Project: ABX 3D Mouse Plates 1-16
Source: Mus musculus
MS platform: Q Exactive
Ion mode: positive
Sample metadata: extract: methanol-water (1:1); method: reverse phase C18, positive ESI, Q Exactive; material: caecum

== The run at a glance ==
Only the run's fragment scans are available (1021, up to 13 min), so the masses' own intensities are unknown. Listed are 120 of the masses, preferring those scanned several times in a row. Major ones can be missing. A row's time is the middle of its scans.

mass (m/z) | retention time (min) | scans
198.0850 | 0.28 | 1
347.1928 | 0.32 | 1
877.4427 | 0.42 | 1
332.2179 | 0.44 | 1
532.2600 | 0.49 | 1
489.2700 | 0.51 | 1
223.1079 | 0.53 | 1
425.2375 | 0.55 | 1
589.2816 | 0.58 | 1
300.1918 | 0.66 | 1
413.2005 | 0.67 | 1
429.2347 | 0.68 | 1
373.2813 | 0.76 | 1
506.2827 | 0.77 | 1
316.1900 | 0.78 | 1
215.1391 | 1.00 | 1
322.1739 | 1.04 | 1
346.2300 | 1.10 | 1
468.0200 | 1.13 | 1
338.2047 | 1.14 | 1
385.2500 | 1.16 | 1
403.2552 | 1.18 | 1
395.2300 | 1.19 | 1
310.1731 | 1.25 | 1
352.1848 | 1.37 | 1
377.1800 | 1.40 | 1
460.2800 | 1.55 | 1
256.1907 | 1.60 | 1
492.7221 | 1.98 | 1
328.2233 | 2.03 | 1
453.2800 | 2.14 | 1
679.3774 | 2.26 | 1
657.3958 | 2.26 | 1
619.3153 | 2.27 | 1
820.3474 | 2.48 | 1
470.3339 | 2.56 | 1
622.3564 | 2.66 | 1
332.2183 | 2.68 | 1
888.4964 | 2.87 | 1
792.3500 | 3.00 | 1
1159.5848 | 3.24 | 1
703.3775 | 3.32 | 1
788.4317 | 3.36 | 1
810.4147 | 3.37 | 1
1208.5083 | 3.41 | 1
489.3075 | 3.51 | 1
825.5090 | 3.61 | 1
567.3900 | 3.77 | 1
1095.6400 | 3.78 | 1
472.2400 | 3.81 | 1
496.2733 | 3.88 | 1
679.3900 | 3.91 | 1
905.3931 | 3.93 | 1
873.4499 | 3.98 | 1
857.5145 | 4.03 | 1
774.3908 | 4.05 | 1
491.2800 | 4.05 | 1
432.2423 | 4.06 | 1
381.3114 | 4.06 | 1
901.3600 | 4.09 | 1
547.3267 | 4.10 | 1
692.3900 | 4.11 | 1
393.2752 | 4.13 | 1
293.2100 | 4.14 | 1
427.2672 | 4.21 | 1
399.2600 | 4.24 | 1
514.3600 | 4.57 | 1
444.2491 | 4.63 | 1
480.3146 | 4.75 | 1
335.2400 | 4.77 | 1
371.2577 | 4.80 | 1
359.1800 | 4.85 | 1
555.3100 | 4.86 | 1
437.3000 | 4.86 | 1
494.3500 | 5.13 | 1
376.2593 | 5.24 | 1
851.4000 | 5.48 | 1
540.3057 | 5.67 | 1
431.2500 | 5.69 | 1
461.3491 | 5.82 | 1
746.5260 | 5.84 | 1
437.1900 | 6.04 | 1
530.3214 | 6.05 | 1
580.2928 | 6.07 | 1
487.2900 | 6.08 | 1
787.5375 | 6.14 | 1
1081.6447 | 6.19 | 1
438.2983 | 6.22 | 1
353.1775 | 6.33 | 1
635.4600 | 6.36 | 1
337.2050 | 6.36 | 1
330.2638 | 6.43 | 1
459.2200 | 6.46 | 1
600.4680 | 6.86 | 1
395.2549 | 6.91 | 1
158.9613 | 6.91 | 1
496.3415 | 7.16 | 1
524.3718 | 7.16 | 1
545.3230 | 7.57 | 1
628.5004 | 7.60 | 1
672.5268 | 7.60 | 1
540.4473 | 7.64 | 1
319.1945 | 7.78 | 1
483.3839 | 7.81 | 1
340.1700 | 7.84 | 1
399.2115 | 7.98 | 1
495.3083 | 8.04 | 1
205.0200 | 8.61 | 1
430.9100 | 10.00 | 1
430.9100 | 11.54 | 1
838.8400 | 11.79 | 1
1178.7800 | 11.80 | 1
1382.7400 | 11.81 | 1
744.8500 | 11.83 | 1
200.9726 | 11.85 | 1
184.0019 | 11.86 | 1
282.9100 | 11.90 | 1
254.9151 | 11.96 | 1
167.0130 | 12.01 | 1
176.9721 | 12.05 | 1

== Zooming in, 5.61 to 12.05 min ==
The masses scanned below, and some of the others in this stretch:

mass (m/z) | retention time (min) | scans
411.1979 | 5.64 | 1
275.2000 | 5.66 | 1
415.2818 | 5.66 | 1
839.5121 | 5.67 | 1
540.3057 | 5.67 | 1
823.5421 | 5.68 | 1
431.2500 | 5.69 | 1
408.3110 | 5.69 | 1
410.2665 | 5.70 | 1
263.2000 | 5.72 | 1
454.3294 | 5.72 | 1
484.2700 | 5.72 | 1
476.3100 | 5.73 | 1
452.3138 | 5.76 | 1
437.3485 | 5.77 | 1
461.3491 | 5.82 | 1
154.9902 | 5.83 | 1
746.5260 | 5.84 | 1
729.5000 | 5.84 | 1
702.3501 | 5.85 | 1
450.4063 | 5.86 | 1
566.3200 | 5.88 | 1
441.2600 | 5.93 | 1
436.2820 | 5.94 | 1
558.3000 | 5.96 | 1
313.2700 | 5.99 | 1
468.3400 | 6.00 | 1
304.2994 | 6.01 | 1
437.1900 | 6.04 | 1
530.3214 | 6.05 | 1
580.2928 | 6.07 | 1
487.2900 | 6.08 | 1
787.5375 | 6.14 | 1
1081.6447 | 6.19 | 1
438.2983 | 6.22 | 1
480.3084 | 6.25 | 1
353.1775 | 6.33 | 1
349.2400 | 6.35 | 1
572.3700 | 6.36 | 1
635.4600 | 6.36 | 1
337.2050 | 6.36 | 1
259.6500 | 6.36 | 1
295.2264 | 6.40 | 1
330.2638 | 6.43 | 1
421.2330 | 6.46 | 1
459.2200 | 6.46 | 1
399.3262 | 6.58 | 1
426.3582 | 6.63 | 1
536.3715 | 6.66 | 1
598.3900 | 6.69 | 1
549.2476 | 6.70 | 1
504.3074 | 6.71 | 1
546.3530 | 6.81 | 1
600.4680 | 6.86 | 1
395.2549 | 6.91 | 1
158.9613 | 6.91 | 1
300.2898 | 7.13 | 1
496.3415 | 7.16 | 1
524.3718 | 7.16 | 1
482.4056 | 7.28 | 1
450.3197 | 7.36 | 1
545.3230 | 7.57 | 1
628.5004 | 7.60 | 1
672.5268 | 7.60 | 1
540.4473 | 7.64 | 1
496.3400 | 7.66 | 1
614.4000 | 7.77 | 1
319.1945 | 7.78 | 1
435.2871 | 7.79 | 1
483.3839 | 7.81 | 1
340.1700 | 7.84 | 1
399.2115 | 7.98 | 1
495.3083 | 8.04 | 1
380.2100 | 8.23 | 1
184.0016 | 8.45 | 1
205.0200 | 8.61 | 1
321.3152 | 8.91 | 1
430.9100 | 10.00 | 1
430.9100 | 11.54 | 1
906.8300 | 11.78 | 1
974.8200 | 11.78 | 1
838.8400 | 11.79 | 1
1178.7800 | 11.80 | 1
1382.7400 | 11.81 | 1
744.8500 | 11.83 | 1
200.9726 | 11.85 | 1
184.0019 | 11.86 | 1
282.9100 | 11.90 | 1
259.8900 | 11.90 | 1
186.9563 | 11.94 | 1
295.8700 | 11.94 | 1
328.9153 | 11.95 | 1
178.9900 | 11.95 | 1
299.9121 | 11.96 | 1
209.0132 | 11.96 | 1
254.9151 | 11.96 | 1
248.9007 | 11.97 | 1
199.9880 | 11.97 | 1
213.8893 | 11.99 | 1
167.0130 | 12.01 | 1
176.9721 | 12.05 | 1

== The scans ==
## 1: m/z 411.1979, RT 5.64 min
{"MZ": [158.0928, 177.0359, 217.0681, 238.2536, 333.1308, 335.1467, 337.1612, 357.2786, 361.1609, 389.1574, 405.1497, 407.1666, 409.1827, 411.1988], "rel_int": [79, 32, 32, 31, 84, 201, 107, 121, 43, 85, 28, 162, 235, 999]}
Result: Fragments with one fitting formula: 158.0928 C6H12N3O2+.

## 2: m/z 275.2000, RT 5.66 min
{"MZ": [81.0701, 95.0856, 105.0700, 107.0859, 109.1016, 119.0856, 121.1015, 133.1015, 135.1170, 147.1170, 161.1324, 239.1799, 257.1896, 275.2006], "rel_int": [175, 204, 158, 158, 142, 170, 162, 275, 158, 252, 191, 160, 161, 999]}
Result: Mass differences fit H2O to 257.1896, 2 H2O to 239.1799. Fragments with one fitting formula: 161.1324 C12H17+, 147.1170 C11H15+, 135.1170 C10H15+, 133.1015 C10H13+, 121.1015 C9H13+, 119.0856 C9H11+, 109.1016 C8H13+, 107.0859 C8H11+, 105.0700 C8H9+, 95.0856 C7H11+, 81.0701 C6H9+.

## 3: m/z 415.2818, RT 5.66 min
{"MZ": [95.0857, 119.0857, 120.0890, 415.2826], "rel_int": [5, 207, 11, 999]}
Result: Likely formula C24H40O4 ([M+Na]+, ion C24H40NaO4+).
Peak assignments:
  119.0857 C9H11+
  415.2826 C24H40NaO4+ precursor
Ranked candidates for C24H40O4 [M+Na]+:
  Deoxycholic acid, CC(CCC(=O)O)C1CCC2C3CCC4CC(O)CCC4(C)C3CC(O)C12C (18%)
  CCCCC(C)CC(O)C=CC1C(O)CC2C=C(CCCCC(=O)OC)CC21 (10%)
  Hyodeoxycholic acid, CC(CCC(=O)O)C1CCC2C3CC(O)C4CC(O)CCC4(C)C3CCC12C (9%)
  ChenoDeoxyCholic acid, CC(CCC(=O)O)C1CCC2C3C(O)CC4CC(O)CCC4(C)C3CCC12C (7%)
  COC(=O)CCCC=CCC1C(=O)CC(C)C1CCCC(OC)C1(C)CCC1 (6%)
  other (50%)

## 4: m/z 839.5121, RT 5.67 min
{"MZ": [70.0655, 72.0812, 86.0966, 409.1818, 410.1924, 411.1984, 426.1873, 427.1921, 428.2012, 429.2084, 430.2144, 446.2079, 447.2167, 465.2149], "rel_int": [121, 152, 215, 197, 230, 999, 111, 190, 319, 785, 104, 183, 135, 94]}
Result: Fragments with one fitting formula: 86.0966 C5H12N+, 72.0812 C4H10N+, 70.0655 C4H8N+. Often a marker: 86.0966 (leucine or isoleucine immonium); isomers are possible.

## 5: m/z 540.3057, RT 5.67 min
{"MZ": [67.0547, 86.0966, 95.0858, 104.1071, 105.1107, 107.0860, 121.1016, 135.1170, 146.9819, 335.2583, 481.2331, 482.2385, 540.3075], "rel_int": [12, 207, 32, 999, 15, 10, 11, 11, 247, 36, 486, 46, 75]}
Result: Likely formula C26H48NO7P ([M+Na]+, ion C26H48NNaO7P+). Class: Glycerophospholipids.
Peak assignments:
  86.0966 C5H12N+
  104.1071 C5H14NO+
  146.9819 C2H5NaO4P+
  481.2331 C23H39NaO7P+ (C3H9N lost)
  540.3075 C26H48NNaO7P+ precursor

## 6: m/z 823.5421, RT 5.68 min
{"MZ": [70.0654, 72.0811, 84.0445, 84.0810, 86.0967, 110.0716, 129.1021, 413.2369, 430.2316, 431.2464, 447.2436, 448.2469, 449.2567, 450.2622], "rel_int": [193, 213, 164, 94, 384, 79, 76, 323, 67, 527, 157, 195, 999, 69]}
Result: Fragments with one fitting formula: 110.0716 C5H8N3+, 86.0967 C5H12N+, 84.0810 C5H10N+, 84.0445 C4H6NO+, 72.0811 C4H10N+, 70.0654 C4H8N+. Often a marker: 86.0967 (leucine or isoleucine immonium), 84.0445 (glutamate or glutamine fragment), 70.0654 (proline immonium); isomers are possible.

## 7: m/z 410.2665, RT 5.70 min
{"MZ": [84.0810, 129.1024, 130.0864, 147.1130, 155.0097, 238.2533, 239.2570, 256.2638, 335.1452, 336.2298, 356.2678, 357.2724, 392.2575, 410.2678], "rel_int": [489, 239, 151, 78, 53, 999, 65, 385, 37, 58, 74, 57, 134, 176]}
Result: Likely the lipid LPE O-14:1 (C19H40NO6P, [M+H]+).
Peak assignments:
  84.0810 C5H10N+
  130.0864 C6H12NO2+
  155.0097 C3H8O5P+
  238.2533 C16H32N+
  256.2638 C16H34NO+
  336.2298 C16H35NO4P+ (C3H6O2 lost)
  392.2575 C19H39NO5P+ (H2O lost)
  410.2678 C19H41NO6P+ precursor

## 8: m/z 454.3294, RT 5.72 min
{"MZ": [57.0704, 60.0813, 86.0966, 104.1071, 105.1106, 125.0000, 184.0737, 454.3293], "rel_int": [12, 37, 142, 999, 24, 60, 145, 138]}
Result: Likely the lipid LPC O-14:0 (C22H48NO6P, [M+H]+).
Peak assignments:
  86.0966 C5H12N+
  104.1071 C5H14NO+
  125.0000 C2H6O4P+
  184.0737 C5H15NO4P+
  454.3293 C22H49NO6P+ precursor

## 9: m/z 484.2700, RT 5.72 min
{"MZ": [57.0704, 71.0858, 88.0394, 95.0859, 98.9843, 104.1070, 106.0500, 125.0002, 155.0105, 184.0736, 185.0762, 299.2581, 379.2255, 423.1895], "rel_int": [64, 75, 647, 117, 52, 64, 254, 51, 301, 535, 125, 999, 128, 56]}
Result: A weak lead: LPS 15:0, C21H42NO9P, [M+H]+.
Peak assignments:
  57.0704 C4H9+
  71.0858 C5H11+
  88.0394 C3H6NO2+
  95.0859 C7H11+
  98.9843 H4O4P+
  104.1070 C5H14NO+
  106.0500 C3H8NO3+
  125.0002 C2H6O4P+
  155.0105 C3H8O5P+
  184.0736 C5H15NO4P+
  299.2581 C18H35O3+
  379.2255 C18H36O6P+

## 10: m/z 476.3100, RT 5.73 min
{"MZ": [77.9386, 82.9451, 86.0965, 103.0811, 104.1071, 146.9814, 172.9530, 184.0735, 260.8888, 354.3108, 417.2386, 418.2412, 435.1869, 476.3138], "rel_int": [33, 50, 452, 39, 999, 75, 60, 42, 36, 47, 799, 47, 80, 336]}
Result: Elutes with scan 8, and the two masses fit one molecule, C22H48NO6P, as [M+H]+ there and [M+Na]+ here. Likely the lipid LPC O-14:0 (C22H48NO6P, [M+Na]+).
Peak assignments:
  86.0965 C5H12N+
  104.1071 C5H14NO+
  146.9814 C2H5NaO4P+
  417.2386 C19H39NaO6P+ (C3H9N lost)
  476.3138 C22H48NNaO6P+ precursor

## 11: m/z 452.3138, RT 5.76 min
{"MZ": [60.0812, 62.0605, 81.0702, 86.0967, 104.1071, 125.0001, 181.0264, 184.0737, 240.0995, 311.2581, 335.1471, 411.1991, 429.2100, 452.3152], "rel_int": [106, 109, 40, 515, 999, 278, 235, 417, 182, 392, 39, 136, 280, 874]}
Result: Likely formula C22H46NO6P ([M+H]+, ion C22H47NO6P+). Class: Glycerophospholipids.
Peak assignments:
  60.0812 C3H10N+
  62.0605 C2H8NO+
  81.0702 C6H9+
  86.0967 C5H12N+
  104.1071 C5H14NO+
  125.0001 C2H6O4P+
  181.0264 C5H10O5P+
  184.0737 C5H15NO4P+
  240.0995 C8H19NO5P+
  311.2581 C19H35O3+
  452.3152 C22H47NO6P+ precursor

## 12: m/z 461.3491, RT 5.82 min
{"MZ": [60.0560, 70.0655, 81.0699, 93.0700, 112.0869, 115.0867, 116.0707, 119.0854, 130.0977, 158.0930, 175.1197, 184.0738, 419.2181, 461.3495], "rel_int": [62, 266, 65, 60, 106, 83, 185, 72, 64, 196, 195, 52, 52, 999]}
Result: Likely the lipid FA 20:4 amide of arginine (C26H44N4O3, [M+H]+).
Peak assignments:
  70.0655 C4H8N+
  81.0699 C6H9+
  93.0700 C7H9+
  112.0869 C5H10N3+
  115.0867 C5H11N2O+
  116.0707 C5H10NO2+
  119.0854 C9H11+
  130.0977 C5H12N3O+
  158.0930 C6H12N3O2+
  175.1197 C6H15N4O2+
  461.3495 C26H45N4O3+ precursor

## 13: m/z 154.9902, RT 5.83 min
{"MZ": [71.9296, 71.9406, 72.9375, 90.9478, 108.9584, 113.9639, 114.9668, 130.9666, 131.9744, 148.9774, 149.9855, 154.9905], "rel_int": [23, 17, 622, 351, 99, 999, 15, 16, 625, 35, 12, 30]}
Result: Likely inorganic or metal-containing ion.

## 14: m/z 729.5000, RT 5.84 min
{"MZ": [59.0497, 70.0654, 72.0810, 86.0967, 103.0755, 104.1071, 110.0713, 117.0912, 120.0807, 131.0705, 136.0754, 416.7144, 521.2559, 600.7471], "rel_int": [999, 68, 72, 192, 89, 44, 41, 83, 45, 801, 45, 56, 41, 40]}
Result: Fragments with one fitting formula: 131.0705 C6H11O3+, 117.0912 C6H13O2+, 103.0755 C5H11O2+, 86.0967 C5H12N+, 72.0810 C4H10N+, 70.0654 C4H8N+, 59.0497 C3H7O+. Often a marker: 86.0967 (leucine or isoleucine immonium); isomers are possible.

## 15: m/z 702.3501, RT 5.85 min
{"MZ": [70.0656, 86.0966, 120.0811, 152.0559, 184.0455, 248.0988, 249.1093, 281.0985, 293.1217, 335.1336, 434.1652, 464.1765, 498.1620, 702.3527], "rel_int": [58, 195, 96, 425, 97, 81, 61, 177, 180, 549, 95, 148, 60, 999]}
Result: Likely formula C33H53N5O8S ([M+Na]+, ion C33H53N5NaO8S+). This scan alone may not settle the call.
Peak assignments:
  70.0656 C4H8N+
  86.0966 C5H12N+
  120.0811 C8H10N+
  152.0559 C4H10NO5+
  184.0455 C4H10NO7+
  248.0988 C7H14N5O5+
  702.3527 C33H53N5NaO8S+ precursor

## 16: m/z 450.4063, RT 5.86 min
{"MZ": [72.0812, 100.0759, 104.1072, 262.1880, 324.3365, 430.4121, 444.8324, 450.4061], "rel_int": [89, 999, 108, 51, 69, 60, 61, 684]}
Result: Likely formula C27H51N3O2 ([M+H]+, ion C27H52N3O2+). This scan alone may not settle the call.
Peak assignments:
  72.0812 C4H10N+
  100.0759 C5H10NO+
  104.1072 C5H14NO+
  324.3365 C20H42N3+
  450.4061 C27H52N3O2+ precursor
Ranked candidates for C27H51N3O2 [M+H]+:
  CCCCCC=CCC=CCCCCCCCC(=O)NCCCCNCCCNC(C)=O (in silico) (10%)
  other (90%)

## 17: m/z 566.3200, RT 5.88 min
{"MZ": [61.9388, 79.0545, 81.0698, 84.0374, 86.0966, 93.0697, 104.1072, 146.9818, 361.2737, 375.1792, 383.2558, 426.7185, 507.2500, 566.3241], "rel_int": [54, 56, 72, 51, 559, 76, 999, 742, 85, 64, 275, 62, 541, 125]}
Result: Likely formula C28H50NO7P ([M+Na]+, ion C28H50NNaO7P+). Class: Glycerophospholipids.
Peak assignments:
  79.0545 C6H7+
  81.0698 C6H9+
  86.0966 C5H12N+
  93.0697 C7H9+
  104.1072 C5H14NO+
  146.9818 C2H5NaO4P+
  361.2737 C23H37O3+
  507.2500 C25H41NaO7P+ (C3H9N lost)
  566.3241 C28H50NNaO7P+ precursor

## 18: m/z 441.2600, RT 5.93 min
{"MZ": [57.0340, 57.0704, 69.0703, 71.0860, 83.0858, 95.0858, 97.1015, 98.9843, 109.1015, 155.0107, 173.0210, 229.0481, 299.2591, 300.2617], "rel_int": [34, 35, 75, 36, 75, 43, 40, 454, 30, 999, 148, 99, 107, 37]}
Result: A weak lead: LPG O-14:1, C20H41O8P, [M+H]+.
Peak assignments:
  69.0703 C5H9+
  83.0858 C6H11+
  95.0858 C7H11+
  98.9843 H4O4P+
  155.0107 C3H8O5P+
  173.0210 C3H10O6P+
  229.0481 C6H14O7P+
  299.2591 C18H35O3+

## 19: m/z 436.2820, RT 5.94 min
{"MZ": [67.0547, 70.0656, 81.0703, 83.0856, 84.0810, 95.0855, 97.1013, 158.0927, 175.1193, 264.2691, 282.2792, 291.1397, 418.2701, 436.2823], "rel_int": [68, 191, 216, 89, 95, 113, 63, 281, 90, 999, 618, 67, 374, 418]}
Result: A weak lead: LPE O-16:2, C21H42NO6P, [M+H]+.
Peak assignments:
  67.0547 C5H7+
  70.0656 C4H8N+
  81.0703 C6H9+
  83.0856 C6H11+
  84.0810 C5H10N+
  95.0855 C7H11+
  97.1013 C7H13+
  264.2691 C18H34N+
  282.2792 C18H36NO+
  436.2823 C21H43NO6P+ precursor

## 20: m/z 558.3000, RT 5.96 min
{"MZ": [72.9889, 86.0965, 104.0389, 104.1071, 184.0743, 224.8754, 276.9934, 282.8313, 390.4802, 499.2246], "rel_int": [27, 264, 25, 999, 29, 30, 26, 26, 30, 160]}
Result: Fragments with one fitting formula: 104.1071 C5H14NO+, 86.0965 C5H12N+. Often a marker: 104.1071 (choline); isomers are possible.

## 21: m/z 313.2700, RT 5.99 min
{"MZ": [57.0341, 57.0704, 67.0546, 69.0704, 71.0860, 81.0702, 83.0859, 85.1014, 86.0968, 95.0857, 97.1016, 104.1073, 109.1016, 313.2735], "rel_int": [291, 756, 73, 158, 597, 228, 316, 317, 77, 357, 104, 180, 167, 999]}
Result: Fragments with one fitting formula: 109.1016 C8H13+, 104.1073 C5H14NO+, 97.1016 C7H13+, 95.0857 C7H11+, 86.0968 C5H12N+, 85.1014 C6H13+, 83.0859 C6H11+, 81.0702 C6H9+, 71.0860 C5H11+, 69.0704 C5H9+, 67.0546 C5H7+, 57.0704 C4H9+, 57.0341 C3H5O+. Often a marker: 104.1073 (choline); isomers are possible.

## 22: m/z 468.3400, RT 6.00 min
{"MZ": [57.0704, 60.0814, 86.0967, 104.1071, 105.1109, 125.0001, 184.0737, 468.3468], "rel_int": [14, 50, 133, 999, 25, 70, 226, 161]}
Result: Fragments with one fitting formula: 104.1071 C5H14NO+, 86.0967 C5H12N+, 60.0814 C3H10N+. Often a marker: 104.1071 (choline); isomers are possible.

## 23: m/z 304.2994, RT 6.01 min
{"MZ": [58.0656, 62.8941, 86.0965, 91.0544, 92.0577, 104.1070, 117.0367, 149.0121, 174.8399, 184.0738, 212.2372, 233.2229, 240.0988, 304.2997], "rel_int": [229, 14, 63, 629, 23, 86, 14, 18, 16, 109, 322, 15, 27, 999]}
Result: [M]+ of C21H38N: Benzododecinium, CCCCCCCCCCCC[N+](C)(C)Cc1ccccc1, or an isomer much like it. Class: Benzene and substituted derivatives. This scan alone may not settle the call.
Peak assignments:
  58.0656 C3H8N+
  86.0965 C5H12N+
  91.0544 C7H7+
  212.2372 C14H30N+ (C7H8 lost)
  304.2997 C21H38N+ precursor

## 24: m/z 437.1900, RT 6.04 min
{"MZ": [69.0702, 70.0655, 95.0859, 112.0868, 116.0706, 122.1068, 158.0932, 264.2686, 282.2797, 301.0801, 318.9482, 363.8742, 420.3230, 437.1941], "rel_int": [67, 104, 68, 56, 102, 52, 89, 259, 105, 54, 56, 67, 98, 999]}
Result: Fragments with one fitting formula: 116.0706 C5H10NO2+, 112.0868 C5H10N3+, 95.0859 C7H11+, 70.0655 C4H8N+, 69.0702 C5H9+. Often a marker: 70.0655 (proline immonium); isomers are possible.

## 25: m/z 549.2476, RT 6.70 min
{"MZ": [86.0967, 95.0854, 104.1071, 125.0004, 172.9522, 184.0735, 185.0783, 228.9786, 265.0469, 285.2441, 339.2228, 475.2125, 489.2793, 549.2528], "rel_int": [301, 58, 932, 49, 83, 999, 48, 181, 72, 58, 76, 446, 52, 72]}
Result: Fragments with one fitting formula: 104.1071 C5H14NO+, 95.0854 C7H11+, 86.0967 C5H12N+. Often a marker: 104.1071 (choline); isomers are possible.

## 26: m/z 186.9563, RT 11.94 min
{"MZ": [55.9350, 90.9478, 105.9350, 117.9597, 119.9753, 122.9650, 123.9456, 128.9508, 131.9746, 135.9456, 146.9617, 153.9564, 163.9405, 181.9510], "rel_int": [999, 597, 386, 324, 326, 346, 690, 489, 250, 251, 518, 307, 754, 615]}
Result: Likely inorganic or metal-containing ion.

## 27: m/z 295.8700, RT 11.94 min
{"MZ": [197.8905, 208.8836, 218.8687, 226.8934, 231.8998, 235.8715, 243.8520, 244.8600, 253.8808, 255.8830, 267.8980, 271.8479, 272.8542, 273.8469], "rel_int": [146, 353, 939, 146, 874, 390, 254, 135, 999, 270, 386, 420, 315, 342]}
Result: Likely inorganic or metal-containing ion.

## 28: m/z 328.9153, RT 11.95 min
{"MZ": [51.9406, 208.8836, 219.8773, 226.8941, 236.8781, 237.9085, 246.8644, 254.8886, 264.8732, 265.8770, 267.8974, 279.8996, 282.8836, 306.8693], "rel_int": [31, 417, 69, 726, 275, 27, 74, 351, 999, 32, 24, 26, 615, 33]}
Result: Likely inorganic or metal-containing ion.

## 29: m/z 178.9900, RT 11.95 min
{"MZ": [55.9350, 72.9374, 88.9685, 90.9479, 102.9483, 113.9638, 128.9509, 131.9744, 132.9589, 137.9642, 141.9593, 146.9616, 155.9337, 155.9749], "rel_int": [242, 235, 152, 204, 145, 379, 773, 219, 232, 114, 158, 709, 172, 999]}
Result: Likely inorganic or metal-containing ion.

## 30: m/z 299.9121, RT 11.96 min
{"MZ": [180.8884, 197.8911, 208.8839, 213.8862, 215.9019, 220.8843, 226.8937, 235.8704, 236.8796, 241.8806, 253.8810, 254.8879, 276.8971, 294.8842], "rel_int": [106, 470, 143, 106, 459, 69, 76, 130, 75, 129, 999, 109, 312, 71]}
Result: Likely inorganic or metal-containing ion.

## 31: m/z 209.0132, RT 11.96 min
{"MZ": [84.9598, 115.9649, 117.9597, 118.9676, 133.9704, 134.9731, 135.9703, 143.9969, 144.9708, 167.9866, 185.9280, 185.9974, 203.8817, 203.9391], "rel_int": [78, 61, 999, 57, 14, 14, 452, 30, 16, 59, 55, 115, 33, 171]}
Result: Likely inorganic or metal-containing ion.

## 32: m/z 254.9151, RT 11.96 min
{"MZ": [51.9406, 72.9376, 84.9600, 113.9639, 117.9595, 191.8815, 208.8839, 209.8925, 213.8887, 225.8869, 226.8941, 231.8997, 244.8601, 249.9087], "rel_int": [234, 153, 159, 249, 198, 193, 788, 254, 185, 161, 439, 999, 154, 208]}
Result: Likely inorganic or metal-containing ion.

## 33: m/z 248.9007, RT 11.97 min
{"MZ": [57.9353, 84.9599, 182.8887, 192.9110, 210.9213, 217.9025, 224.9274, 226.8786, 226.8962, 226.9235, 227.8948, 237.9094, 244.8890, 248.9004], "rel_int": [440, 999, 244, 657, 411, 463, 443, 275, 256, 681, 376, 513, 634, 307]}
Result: Likely inorganic or metal-containing ion.

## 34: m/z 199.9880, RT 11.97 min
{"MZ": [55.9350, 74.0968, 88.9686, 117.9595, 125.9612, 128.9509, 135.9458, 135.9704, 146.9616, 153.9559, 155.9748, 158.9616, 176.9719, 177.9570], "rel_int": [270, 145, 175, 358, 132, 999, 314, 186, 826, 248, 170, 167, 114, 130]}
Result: Likely inorganic or metal-containing ion.

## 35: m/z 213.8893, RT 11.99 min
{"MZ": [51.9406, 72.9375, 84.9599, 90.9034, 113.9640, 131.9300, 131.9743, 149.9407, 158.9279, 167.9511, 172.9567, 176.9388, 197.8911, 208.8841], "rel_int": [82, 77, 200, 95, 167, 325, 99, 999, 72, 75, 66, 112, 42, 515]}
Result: Likely inorganic or metal-containing ion.

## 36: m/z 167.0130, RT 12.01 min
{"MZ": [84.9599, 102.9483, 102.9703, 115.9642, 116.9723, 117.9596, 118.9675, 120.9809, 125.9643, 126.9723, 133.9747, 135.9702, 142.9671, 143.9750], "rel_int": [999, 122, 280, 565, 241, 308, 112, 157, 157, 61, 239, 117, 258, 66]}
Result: Likely inorganic or metal-containing ion.

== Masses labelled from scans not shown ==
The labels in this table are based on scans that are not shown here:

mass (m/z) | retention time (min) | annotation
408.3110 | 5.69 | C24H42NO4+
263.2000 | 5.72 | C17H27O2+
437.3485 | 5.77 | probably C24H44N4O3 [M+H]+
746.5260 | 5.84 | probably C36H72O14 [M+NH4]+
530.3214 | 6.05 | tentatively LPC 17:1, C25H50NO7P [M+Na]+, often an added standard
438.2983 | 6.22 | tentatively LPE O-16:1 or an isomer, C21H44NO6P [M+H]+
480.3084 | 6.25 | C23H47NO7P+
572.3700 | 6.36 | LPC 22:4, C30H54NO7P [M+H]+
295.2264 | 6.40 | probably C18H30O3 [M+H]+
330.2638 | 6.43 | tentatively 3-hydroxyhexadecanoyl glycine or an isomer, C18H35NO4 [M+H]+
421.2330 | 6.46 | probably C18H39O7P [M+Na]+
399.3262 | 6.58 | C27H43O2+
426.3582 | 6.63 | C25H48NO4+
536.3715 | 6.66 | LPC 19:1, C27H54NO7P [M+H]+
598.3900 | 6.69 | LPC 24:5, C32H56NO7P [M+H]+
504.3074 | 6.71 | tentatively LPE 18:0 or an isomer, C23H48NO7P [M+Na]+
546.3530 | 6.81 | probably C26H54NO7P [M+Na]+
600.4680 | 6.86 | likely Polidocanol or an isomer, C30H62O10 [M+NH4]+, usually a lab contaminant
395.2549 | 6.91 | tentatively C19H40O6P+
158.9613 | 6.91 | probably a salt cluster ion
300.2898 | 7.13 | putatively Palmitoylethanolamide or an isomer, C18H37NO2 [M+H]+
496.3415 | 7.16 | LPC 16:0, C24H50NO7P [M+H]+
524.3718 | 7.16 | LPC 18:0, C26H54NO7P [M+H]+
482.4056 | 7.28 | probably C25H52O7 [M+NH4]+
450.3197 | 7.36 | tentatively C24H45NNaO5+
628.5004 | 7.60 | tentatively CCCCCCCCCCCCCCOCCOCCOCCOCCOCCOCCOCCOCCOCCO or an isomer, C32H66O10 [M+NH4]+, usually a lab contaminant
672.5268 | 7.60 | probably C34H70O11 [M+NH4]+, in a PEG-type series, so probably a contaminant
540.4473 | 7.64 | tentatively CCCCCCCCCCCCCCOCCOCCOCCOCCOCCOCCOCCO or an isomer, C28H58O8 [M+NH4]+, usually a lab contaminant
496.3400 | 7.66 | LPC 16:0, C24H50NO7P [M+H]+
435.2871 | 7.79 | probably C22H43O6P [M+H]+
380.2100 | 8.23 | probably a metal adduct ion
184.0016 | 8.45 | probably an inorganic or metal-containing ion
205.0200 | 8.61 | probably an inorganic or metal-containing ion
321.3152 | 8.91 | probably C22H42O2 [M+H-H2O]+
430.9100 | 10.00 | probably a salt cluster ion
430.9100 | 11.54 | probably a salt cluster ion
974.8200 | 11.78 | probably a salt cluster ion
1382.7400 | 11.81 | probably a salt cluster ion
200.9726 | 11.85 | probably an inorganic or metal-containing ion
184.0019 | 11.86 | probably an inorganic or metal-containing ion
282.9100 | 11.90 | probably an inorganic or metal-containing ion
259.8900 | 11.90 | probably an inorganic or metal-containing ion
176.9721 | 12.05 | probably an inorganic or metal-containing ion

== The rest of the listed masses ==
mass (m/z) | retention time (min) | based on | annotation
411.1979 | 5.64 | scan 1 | no label
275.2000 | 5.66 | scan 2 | no label
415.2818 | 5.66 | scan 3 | probably C24H40O4 [M+Na]+
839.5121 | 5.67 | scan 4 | no label
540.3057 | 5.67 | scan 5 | probably C26H48NO7P [M+Na]+
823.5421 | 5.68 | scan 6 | no label
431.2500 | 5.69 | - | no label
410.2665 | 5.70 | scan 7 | likely LPE O-14:1, C19H40NO6P [M+H]+
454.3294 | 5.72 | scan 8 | likely LPC O-14:0, C22H48NO6P [M+H]+
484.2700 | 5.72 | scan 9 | tentatively LPS 15:0, C21H42NO9P [M+H]+
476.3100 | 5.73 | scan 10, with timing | probably [M+Na]+ of the molecule that gives 454.3294 (likely LPC O-14:0)
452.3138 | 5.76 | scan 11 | probably C22H46NO6P [M+H]+
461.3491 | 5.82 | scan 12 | likely FA 20:4 amide of arginine, C26H44N4O3 [M+H]+
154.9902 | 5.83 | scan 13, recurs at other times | probably an inorganic or metal-containing ion (perhaps background, or a peak's tail)
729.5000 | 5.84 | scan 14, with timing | probably [M+H]+ of the molecule that gives 746.5260 (C36H72O14)
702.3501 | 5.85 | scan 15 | probably C33H53N5O8S [M+Na]+
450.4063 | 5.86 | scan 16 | probably C27H51N3O2 [M+H]+
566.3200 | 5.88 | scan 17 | probably C28H50NO7P [M+Na]+
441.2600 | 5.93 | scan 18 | tentatively LPG O-14:1, C20H41O8P [M+H]+
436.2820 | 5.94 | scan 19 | tentatively LPE O-16:2, C21H42NO6P [M+H]+
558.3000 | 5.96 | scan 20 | no label
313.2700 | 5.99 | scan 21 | no label
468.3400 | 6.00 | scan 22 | no label
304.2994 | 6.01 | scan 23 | likely Benzododecinium or an isomer, C21H38N [M]+, usually a lab contaminant
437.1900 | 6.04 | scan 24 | no label
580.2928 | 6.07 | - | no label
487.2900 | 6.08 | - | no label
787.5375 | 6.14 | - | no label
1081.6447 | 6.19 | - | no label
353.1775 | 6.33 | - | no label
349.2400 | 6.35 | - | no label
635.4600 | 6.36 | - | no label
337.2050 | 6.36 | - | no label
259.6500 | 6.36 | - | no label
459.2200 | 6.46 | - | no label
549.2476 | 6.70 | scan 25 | no label
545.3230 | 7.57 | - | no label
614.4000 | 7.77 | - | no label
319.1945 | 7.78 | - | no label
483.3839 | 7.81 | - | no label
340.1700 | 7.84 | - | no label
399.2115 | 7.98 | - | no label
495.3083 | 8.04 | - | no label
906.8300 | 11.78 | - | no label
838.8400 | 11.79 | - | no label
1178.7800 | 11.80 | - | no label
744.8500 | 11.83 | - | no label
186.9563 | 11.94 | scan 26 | probably an inorganic or metal-containing ion
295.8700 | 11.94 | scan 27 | probably an inorganic or metal-containing ion
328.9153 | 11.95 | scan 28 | probably an inorganic or metal-containing ion
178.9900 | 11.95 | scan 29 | probably an inorganic or metal-containing ion
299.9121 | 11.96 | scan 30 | probably an inorganic or metal-containing ion
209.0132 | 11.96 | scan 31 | probably an inorganic or metal-containing ion
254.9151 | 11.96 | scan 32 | probably an inorganic or metal-containing ion
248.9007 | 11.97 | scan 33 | probably an inorganic or metal-containing ion
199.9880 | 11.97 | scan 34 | probably an inorganic or metal-containing ion
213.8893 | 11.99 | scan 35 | probably an inorganic or metal-containing ion
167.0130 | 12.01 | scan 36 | probably an inorganic or metal-containing ion

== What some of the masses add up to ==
- At 5.72 min, 2 masses probably come from one molecule, likely LPC O-14:0 (C22H48NO6P): 454.3294 [M+H]+ and 476.3100 [M+Na]+.
- At 5.84 min, 2 masses probably come from one molecule, C36H72O14: 746.5260 [M+NH4]+ and 729.5000 [M+H]+.